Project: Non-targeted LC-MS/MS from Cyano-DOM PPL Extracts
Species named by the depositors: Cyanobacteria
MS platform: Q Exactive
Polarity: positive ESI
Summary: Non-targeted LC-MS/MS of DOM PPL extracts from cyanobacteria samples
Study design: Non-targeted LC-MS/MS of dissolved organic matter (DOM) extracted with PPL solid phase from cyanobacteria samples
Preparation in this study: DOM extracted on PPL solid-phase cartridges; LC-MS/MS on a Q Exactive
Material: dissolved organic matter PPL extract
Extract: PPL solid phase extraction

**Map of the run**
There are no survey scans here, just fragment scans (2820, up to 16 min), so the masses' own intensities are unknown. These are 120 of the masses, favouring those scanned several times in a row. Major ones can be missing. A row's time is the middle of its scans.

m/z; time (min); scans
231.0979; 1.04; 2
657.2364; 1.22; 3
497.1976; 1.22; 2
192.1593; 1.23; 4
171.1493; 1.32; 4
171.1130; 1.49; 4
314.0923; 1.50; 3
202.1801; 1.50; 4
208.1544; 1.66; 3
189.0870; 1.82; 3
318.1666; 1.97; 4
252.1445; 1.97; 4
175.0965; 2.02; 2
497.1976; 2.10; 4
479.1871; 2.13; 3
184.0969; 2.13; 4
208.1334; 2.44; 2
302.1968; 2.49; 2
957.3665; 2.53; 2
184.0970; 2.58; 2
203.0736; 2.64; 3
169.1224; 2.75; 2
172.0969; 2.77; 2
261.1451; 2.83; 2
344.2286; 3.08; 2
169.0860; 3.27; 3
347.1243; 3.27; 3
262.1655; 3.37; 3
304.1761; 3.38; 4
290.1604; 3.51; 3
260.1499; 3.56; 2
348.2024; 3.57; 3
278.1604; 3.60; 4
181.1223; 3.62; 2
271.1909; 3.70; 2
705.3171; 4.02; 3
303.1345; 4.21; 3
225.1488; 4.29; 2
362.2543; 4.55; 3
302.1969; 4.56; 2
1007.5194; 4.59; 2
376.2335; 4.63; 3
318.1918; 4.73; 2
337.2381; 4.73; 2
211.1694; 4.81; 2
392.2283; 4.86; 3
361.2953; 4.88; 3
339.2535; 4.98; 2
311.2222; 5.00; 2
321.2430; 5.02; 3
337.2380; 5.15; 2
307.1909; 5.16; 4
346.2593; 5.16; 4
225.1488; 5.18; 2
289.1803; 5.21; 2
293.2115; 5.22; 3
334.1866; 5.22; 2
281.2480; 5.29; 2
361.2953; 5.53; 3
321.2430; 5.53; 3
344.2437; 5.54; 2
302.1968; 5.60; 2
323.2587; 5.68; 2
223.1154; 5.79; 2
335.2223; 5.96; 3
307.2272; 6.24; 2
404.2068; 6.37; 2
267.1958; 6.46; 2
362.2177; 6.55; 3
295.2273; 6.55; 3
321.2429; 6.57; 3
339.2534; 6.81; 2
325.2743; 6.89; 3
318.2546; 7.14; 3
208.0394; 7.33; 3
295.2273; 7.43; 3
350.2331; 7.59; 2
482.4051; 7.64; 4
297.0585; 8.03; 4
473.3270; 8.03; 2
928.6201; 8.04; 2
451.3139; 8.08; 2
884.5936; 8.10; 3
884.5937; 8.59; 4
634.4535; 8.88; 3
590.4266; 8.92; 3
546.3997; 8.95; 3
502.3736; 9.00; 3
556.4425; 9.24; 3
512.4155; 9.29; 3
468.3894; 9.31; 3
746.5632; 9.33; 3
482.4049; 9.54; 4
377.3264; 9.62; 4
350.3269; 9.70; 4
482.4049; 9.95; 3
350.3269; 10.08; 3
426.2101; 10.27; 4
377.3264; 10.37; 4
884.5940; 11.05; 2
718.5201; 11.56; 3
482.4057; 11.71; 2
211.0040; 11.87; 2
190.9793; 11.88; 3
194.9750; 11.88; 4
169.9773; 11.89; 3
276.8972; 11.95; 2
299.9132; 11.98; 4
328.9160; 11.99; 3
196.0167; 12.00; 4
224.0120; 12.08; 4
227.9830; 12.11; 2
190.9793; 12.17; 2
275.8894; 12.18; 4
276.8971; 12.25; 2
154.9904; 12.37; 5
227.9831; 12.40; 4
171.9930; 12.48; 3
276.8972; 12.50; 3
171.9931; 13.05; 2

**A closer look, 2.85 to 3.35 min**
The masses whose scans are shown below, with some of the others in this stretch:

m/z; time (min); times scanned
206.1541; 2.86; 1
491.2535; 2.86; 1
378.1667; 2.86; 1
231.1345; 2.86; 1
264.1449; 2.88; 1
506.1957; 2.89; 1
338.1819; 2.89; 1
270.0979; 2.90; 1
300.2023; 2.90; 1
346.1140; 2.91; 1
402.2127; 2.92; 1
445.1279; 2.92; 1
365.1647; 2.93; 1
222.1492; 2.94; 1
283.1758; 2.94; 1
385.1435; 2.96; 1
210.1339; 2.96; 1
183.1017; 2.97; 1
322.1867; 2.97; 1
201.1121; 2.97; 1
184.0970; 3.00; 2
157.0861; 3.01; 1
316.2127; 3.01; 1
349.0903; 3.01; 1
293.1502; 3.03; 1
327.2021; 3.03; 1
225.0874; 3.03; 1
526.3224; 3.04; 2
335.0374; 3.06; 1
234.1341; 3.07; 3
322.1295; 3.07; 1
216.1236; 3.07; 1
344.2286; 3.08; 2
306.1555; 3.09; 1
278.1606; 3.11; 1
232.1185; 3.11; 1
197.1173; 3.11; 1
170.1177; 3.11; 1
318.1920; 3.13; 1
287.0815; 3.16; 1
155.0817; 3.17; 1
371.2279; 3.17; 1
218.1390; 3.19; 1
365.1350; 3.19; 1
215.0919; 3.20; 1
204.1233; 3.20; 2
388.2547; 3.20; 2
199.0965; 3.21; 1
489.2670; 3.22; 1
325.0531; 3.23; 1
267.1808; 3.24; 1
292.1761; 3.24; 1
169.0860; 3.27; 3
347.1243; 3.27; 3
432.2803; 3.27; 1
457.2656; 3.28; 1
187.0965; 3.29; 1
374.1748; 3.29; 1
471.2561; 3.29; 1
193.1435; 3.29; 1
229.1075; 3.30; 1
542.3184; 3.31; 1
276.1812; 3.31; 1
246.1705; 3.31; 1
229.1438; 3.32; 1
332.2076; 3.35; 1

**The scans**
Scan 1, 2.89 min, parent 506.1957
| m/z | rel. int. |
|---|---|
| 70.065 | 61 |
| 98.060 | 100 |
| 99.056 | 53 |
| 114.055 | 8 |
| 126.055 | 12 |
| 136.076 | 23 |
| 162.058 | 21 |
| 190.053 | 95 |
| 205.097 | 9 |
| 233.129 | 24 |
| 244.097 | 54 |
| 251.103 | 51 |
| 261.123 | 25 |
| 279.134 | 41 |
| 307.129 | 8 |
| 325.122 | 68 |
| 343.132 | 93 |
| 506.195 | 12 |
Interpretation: By mass alone: 126.055 C6H8NO2+, 114.055 C5H8NO2+, 99.056 C4H7N2O+, 98.060 C5H8NO+, 70.065 C4H8N+. Often a marker: 70.065 (proline immonium); isomers are possible. Tentative formulas, best first: C24H32N3O7S+, score 0.10. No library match.

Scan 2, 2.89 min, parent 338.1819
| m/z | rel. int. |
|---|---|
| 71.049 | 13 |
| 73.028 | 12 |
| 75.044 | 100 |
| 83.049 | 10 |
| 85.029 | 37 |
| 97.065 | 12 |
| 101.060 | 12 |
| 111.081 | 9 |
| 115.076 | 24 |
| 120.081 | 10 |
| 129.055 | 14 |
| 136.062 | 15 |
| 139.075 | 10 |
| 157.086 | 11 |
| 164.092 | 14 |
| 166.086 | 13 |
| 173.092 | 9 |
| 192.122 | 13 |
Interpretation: Losses from the precursor: C6H10O4 to 192.122. Best ion formula, uncertain: C14H28NO8+. Another ion of the same compound would help confirm this. Confidence 0.62.

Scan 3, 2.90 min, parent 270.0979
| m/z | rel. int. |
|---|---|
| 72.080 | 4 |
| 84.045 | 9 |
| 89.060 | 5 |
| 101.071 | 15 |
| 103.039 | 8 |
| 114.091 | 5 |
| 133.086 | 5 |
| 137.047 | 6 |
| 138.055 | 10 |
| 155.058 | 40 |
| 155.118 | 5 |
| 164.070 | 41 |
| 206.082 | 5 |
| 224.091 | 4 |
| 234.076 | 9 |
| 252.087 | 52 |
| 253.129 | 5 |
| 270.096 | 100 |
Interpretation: Ion C12H16NO6+, likely [M+H]+ of C12H15NO6; structure open. Confidence 0.83.

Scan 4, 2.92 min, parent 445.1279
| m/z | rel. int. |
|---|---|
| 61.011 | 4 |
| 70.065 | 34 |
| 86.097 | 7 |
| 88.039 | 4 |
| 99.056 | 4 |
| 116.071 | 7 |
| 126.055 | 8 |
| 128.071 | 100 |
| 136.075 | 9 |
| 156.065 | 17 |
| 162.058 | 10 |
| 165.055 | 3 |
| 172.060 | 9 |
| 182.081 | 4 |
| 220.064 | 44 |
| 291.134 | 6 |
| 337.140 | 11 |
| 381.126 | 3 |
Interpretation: By mass alone: 128.071 C6H10NO2+, 126.055 C6H8NO2+, 116.071 C5H10NO2+, 86.097 C5H12N+, 70.065 C4H8N+. Often a marker: 70.065 (proline immonium); isomers are possible. Tentative formulas, best first: C18H25N2O9S+, score 0.53. If right, neutral C18H24N2O9S, [M+H]+. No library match.

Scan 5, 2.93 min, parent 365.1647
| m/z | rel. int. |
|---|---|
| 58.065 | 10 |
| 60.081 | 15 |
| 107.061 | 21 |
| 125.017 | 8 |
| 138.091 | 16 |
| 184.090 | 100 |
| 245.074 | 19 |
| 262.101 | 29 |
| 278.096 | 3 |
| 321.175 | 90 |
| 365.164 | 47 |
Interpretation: Losses from the precursor: CO2 to 321.175. By mass alone: 107.061 C6H7N2+, 60.081 C3H10N+, 58.065 C3H8N+. Tentative formulas, best first: C17H25N4O3S+, score 0.29. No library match.

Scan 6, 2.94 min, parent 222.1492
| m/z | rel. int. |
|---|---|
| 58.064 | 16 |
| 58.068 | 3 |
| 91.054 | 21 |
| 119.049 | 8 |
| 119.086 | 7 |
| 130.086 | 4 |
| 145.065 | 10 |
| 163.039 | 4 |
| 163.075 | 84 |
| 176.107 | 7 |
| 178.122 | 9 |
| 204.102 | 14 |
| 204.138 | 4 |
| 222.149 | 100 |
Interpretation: The ion is C13H20NO2+. Confidence 1.00.

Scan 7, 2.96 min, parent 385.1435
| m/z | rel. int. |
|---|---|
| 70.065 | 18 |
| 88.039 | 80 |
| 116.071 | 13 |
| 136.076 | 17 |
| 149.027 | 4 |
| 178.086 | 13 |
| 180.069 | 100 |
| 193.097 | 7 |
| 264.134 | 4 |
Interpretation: Ion C17H25N2O6S+, likely [M+H]+ of C17H24N2O6S; structure open. Confidence 0.97.
Possible structures for C17H24N2O6S [M+H]+ (probability): CC(=O)NC(Cc1ccc(O)cc1)C(=O)N(C)C(CC[S+](C)[O-])C(=O)O (in silico) (10%) | something else (90%)

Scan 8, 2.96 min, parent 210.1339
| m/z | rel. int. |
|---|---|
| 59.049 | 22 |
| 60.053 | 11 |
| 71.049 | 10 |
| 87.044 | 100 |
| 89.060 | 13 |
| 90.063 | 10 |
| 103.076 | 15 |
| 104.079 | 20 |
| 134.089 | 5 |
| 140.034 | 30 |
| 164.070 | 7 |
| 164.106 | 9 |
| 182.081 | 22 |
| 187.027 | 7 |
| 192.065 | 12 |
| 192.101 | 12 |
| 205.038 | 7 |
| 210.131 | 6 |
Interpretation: Ion C8H20NO5+, likely [M+NH4]+ of C8H16O5; structure open. Confidence 0.96.

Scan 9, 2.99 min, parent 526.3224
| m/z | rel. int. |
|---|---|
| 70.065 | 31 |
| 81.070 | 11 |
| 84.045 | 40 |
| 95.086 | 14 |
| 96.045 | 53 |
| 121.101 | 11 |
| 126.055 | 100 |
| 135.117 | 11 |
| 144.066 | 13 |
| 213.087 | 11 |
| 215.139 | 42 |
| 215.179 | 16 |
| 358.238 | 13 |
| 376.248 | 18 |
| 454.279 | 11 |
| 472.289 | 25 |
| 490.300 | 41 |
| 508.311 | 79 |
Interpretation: Losses from the precursor: H2O to 508.311, 2 H2O to 490.300, 3 H2O to 472.289. Best ion formula, uncertain: C24H48NO11+. Confidence 0.65.

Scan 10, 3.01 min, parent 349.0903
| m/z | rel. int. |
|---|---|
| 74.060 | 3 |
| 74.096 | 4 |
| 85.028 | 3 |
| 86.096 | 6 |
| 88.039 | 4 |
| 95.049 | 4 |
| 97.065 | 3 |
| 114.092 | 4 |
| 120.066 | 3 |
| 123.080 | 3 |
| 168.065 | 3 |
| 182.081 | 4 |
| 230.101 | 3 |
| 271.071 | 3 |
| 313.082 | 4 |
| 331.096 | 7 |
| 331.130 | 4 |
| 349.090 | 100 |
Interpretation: By mass alone: 120.066 C4H10NO3+, 114.092 C6H12NO+, 88.039 C3H6NO2+, 86.096 C5H12N+, 74.096 C4H12N+. Often a marker: 86.096 (leucine or isoleucine immonium); isomers are possible. Formula: undetermined. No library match.

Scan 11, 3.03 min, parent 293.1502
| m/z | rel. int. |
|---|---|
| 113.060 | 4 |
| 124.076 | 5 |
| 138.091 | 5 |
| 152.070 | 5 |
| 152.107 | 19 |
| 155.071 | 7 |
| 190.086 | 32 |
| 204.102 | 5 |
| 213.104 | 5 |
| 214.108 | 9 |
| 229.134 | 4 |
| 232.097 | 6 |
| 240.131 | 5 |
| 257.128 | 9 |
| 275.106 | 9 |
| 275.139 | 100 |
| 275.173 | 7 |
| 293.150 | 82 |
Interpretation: Ion C15H21N2O4+, likely [M+H]+ of C15H20N2O4; structure open. Confidence 0.83.

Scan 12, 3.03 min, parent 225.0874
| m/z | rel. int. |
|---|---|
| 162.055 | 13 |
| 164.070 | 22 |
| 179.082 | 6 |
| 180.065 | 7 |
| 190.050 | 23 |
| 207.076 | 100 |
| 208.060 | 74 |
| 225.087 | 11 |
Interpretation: The ion is C10H13N2O4+. Confidence 1.00.

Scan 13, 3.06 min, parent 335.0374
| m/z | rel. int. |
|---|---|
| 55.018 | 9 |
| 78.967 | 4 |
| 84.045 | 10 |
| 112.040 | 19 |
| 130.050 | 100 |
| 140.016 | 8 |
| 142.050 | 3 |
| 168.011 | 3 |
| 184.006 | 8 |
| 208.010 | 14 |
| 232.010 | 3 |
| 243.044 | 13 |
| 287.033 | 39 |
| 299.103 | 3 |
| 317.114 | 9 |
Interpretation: Losses from the precursor: CH4S to 287.033. Ion C11H15N2O6S2+, likely [M+H]+ of C11H14N2O6S2; structure open. Confidence 0.76.

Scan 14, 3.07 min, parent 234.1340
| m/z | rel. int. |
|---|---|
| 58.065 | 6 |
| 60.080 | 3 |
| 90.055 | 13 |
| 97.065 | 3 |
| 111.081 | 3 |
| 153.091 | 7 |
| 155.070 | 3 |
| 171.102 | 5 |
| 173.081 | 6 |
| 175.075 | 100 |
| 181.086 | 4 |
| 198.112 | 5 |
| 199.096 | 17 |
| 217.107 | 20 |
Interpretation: Losses from the precursor: NH3 to 217.107, H2O + NH3 to 199.096. Ion C10H20NO5+, likely [M+NH4]+ of C10H16O5; structure open.

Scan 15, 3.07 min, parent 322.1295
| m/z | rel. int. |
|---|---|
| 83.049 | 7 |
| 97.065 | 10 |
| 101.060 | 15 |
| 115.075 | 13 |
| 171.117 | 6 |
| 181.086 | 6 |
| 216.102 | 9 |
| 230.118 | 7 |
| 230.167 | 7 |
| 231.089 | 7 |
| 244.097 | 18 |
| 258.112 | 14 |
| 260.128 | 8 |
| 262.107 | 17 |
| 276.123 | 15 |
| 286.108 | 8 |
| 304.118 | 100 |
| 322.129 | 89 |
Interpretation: Ion C16H20NO6+, likely [M+H]+ of C16H19NO6; structure open. Confidence 0.79.

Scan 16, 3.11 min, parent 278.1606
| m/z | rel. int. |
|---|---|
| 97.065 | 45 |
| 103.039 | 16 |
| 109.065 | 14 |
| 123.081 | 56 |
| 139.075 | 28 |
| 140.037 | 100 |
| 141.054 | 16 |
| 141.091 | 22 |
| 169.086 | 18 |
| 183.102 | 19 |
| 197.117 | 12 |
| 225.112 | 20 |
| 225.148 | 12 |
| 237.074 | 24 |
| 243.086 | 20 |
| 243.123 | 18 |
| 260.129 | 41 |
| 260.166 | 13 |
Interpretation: Losses from the precursor: H2O + NH3 to 243.123. Ion C12H24NO6+, likely [M+NH4]+ of C12H20O6; structure open. Confidence 0.78.

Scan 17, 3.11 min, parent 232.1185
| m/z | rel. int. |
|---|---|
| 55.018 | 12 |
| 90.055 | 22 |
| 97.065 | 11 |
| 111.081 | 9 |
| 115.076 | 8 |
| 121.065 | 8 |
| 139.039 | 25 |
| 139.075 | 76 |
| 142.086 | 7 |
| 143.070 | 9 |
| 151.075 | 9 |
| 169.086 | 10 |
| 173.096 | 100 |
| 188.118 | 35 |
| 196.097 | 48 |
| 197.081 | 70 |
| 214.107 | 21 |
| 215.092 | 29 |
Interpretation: Losses from the precursor: NH3 to 215.092, H2O to 214.107, H2O + NH3 to 197.081, 2 H2O to 196.097. Best ion formula, uncertain: C10H18NO5+. Confidence 0.78.

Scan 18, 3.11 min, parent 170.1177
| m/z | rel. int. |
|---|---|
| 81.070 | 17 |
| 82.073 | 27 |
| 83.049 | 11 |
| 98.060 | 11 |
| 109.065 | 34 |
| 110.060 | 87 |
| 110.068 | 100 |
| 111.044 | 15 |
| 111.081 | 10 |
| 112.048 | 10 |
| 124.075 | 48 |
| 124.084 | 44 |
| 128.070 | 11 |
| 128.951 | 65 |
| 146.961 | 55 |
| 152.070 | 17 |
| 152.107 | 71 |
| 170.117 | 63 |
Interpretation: Losses from the precursor: H2O to 152.107, C3H6 to 128.070, C2H6O to 124.075, C3H9N to 111.044. Best ion formula, uncertain: C9H16NO2+.

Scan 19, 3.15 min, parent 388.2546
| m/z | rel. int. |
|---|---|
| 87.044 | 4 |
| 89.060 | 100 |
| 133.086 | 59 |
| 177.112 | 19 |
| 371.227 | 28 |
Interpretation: Octaethylene glycol, OCCOCCOCCOCCOCCOCCOCCOCCO; C16H34O9, [M+NH4]+. No standard was run. Confidence 0.91.
Possible structures for C16H34O9 [M+NH4]+ (probability): Octaethylene glycol, OCCOCCOCCOCCOCCOCCOCCOCCO (91%) | something else (9%)

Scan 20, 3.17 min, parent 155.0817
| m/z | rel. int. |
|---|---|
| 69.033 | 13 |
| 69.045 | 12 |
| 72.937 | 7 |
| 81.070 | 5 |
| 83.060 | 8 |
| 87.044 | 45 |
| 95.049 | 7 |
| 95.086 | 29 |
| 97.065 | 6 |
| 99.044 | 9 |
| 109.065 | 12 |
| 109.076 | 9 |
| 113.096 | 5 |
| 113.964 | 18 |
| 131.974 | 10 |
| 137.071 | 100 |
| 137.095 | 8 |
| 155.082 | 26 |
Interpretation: Ion C7H11N2O2+, likely [M+H]+ of C7H10N2O2; structure open. Confidence 0.97.
Possible structures for C7H10N2O2 [M+H]+ (probability): 4-pyrazol-1-ylbutanoic acid, O=C(O)CCCn1cccn1 (45%) | something else (55%)

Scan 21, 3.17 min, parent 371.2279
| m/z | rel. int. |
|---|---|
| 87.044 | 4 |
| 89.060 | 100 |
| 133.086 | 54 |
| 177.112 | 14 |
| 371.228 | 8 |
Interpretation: Appears at about the same time as scan 19, and the two masses fit one molecule, C16H34O9, as [M+NH4]+ there and [M+H]+ here. So this ion is probably C16H35O9+.

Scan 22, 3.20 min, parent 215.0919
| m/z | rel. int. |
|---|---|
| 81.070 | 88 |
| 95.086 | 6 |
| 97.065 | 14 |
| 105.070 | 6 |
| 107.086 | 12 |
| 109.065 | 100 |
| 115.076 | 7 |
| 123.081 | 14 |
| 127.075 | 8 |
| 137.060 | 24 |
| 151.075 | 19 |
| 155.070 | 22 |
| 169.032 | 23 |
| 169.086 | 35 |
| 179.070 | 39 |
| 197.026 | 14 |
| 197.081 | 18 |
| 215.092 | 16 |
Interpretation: Ion C10H15O5+, likely [M+H]+ of C10H14O5; structure open. Confidence 0.87.

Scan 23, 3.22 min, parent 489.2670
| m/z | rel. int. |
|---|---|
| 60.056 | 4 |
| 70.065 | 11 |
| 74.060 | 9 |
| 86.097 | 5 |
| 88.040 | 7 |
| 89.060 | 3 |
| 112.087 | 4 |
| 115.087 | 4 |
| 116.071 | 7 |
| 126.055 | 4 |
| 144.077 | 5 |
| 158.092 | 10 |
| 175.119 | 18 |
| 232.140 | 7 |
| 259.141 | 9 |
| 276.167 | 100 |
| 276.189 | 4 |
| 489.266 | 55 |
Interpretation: Ion C20H37N6O8+, likely [M+H]+ of C20H36N6O8; structure open. Confidence 0.97.

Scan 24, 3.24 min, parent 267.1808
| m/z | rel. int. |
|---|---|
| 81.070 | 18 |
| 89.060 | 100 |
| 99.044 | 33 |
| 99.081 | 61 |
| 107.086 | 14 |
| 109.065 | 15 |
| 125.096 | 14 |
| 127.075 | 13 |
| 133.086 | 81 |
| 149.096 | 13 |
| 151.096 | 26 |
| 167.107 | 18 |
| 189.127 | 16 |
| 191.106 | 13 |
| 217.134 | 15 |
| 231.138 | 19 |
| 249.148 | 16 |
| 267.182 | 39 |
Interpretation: Ion C12H27O6+, likely [M+H]+ of C12H26O6; structure open. Confidence 0.99.

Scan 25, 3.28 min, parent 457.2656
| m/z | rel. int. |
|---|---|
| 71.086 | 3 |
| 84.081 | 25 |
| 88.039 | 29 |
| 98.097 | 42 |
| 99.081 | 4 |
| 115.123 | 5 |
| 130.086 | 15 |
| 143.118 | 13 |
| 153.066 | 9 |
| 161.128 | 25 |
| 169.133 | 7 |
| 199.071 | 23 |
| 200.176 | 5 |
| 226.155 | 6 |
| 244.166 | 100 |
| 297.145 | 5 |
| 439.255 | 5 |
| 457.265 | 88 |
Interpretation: Ion C21H37N4O7+, likely [M+H]+ of C21H36N4O7; structure open. Confidence 0.94.

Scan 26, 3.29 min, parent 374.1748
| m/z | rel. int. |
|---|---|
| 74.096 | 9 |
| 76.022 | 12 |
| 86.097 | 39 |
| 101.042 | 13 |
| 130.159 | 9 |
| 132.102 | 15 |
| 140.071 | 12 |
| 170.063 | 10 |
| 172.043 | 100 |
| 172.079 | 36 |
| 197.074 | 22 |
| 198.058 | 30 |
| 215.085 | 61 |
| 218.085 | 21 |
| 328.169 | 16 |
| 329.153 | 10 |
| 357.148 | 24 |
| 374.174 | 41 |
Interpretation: The ion is C16H28N3O5S+. Confidence 0.93.

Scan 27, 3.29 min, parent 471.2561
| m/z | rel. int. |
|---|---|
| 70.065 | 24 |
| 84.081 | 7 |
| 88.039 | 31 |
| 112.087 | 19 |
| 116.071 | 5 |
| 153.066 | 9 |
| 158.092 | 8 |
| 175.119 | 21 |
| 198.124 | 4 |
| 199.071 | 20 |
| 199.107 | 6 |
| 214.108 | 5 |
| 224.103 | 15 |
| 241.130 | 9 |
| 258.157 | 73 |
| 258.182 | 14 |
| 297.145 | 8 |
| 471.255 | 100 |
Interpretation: The ion is C20H35N6O7+. Another ion of the same compound would help confirm this. Confidence 0.94.

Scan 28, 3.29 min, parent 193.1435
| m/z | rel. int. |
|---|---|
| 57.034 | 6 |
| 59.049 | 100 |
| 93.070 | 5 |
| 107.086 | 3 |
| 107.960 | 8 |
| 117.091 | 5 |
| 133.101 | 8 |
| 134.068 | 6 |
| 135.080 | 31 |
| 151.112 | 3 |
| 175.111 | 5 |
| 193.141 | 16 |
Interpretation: Ion C9H21O4+, likely [M+H]+ of C9H20O4; structure open. Confidence 0.97.
Possible structures for C9H20O4 [M+H]+ (probability): 2-[2-(2-hydroxypropoxy)propoxy]propan-1-ol, CC(O)COC(C)COC(C)CO (11%) | something else (89%)

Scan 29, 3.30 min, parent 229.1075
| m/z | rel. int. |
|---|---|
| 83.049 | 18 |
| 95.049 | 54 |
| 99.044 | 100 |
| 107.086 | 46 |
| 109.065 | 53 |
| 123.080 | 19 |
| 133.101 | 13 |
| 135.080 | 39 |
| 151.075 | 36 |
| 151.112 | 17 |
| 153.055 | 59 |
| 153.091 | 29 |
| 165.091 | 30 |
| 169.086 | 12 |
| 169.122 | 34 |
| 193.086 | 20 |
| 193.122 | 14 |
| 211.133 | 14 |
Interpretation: Losses from the precursor: 2 H2O to 193.086, C2H4O2 to 169.086, CH2O2 + H2O to 165.091, C6H10O4 to 83.049. Ion C11H17O5+, likely [M+H]+ of C11H16O5; structure open. A better scan would help confirm this. Confidence 0.84.

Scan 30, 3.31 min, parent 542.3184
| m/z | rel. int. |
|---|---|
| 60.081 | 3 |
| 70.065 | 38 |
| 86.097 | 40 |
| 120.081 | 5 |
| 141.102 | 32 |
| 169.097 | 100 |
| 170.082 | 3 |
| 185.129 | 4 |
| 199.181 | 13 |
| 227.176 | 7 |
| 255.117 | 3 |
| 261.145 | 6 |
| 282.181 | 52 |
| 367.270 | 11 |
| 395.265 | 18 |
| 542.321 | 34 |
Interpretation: Ion C25H44N5O8+, likely [M+H]+ of C25H43N5O8; structure open. Confidence 0.99.

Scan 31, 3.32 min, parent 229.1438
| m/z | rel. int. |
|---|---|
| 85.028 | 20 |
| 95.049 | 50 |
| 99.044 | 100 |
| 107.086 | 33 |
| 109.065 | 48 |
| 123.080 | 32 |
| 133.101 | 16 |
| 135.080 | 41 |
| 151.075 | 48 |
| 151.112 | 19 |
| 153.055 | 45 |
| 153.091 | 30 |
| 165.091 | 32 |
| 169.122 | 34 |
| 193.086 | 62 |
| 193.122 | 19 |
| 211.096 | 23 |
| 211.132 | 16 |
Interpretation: Ion C12H21O4+, likely [M+H]+ of C12H20O4; structure open. Confidence 0.94.

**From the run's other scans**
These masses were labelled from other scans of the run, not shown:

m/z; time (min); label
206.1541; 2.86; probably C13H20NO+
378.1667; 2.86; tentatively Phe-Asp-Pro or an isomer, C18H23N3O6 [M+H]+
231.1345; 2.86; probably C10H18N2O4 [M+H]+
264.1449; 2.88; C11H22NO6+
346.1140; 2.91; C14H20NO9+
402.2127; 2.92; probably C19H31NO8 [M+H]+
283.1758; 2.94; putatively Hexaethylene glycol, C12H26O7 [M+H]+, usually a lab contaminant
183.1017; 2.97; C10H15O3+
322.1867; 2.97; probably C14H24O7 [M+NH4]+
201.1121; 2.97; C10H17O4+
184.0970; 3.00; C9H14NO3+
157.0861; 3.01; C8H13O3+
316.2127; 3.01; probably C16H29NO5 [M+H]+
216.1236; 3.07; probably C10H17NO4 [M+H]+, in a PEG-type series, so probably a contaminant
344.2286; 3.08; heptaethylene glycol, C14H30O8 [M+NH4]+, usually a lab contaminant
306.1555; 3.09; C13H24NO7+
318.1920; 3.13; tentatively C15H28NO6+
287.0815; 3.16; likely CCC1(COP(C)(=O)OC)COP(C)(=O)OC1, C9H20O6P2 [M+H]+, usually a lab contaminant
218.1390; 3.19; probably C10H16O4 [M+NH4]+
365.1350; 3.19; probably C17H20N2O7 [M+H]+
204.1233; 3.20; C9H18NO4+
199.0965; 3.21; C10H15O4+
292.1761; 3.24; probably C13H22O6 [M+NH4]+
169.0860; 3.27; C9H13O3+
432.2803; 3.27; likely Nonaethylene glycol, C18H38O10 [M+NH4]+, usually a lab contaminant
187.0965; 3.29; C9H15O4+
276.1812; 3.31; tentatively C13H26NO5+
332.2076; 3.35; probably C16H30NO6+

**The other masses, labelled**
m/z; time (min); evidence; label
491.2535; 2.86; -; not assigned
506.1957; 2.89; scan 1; not assigned
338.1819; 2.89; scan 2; tentatively C14H28NO8+
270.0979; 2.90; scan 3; probably C12H15NO6 [M+H]+
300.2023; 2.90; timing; probably [M+NH4]+ of the molecule that gives 283.1758 (putatively Hexaethylene glycol), usually a lab contaminant
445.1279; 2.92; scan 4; not assigned
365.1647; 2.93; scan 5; not assigned
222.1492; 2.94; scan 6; C13H20NO2+
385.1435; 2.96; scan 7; probably C17H24N2O6S [M+H]+
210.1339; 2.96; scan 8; probably C8H16O5 [M+NH4]+
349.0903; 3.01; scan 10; not assigned
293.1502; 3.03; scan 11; probably C15H20N2O4 [M+H]+
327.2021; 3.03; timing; probably [M+H]+ of the molecule that gives 344.2286 (heptaethylene glycol), usually a lab contaminant
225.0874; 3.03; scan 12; C10H13N2O4+
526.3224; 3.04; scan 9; tentatively C24H48NO11+
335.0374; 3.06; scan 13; probably C11H14N2O6S2 [M+H]+
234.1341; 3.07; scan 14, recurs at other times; probably C10H16O5 [M+NH4]+ (perhaps background, or a peak's tail)
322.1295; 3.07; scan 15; probably C16H19NO6 [M+H]+
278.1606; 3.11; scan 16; probably C12H20O6 [M+NH4]+
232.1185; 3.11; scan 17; tentatively C10H18NO5+
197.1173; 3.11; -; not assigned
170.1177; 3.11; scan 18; tentatively C9H16NO2+
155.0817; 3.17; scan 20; probably C7H10N2O2 [M+H]+
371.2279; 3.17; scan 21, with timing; probably [M+H]+ of the molecule that gives 388.2547 (Octaethylene glycol), usually a lab contaminant
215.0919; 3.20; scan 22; probably C10H14O5 [M+H]+
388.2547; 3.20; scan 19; Octaethylene glycol, C16H34O9 [M+NH4]+, usually a lab contaminant
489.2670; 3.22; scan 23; probably C20H36N6O8 [M+H]+
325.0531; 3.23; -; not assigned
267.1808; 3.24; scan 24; probably C12H26O6 [M+H]+, in a PEG-type series, so probably a contaminant
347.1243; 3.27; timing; probably [M+H-H2O]+ of the molecule that gives 365.1350 (C17H20N2O7)
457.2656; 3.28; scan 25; probably C21H36N4O7 [M+H]+
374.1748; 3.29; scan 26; C16H28N3O5S+
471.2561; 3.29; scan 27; probably C20H35N6O7+
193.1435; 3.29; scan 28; probably C9H20O4 [M+H]+
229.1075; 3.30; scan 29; probably C11H16O5 [M+H]+
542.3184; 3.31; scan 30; probably C25H43N5O8 [M+H]+
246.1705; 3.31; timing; probably [M+NH4]+ of the molecule that gives 229.1438 (C12H20O4)
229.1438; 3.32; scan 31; probably C12H20O4 [M+H]+

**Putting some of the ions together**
- At 2.94 min, 2 masses probably come from one molecule, putatively Hexaethylene glycol (C12H26O7), usually a lab contaminant: 283.1758 [M+H]+ and 300.2023 [M+NH4]+.
- At 3.08 min, 2 masses probably come from one molecule, heptaethylene glycol (C14H30O8), usually a lab contaminant: 344.2286 [M+NH4]+ and 327.2021 [M+H]+.
- At 3.19 min, 2 masses probably come from one molecule, C17H20N2O7: 365.1350 [M+H]+ and 347.1243 [M+H-H2O]+.
- At 3.20 min, 2 masses probably come from one molecule, Octaethylene glycol (C16H34O9), usually a lab contaminant: 388.2547 [M+NH4]+ and 371.2279 [M+H]+.
- At 3.32 min, 2 masses probably come from one molecule, C12H20O4: 229.1438 [M+H]+ and 246.1705 [M+NH4]+.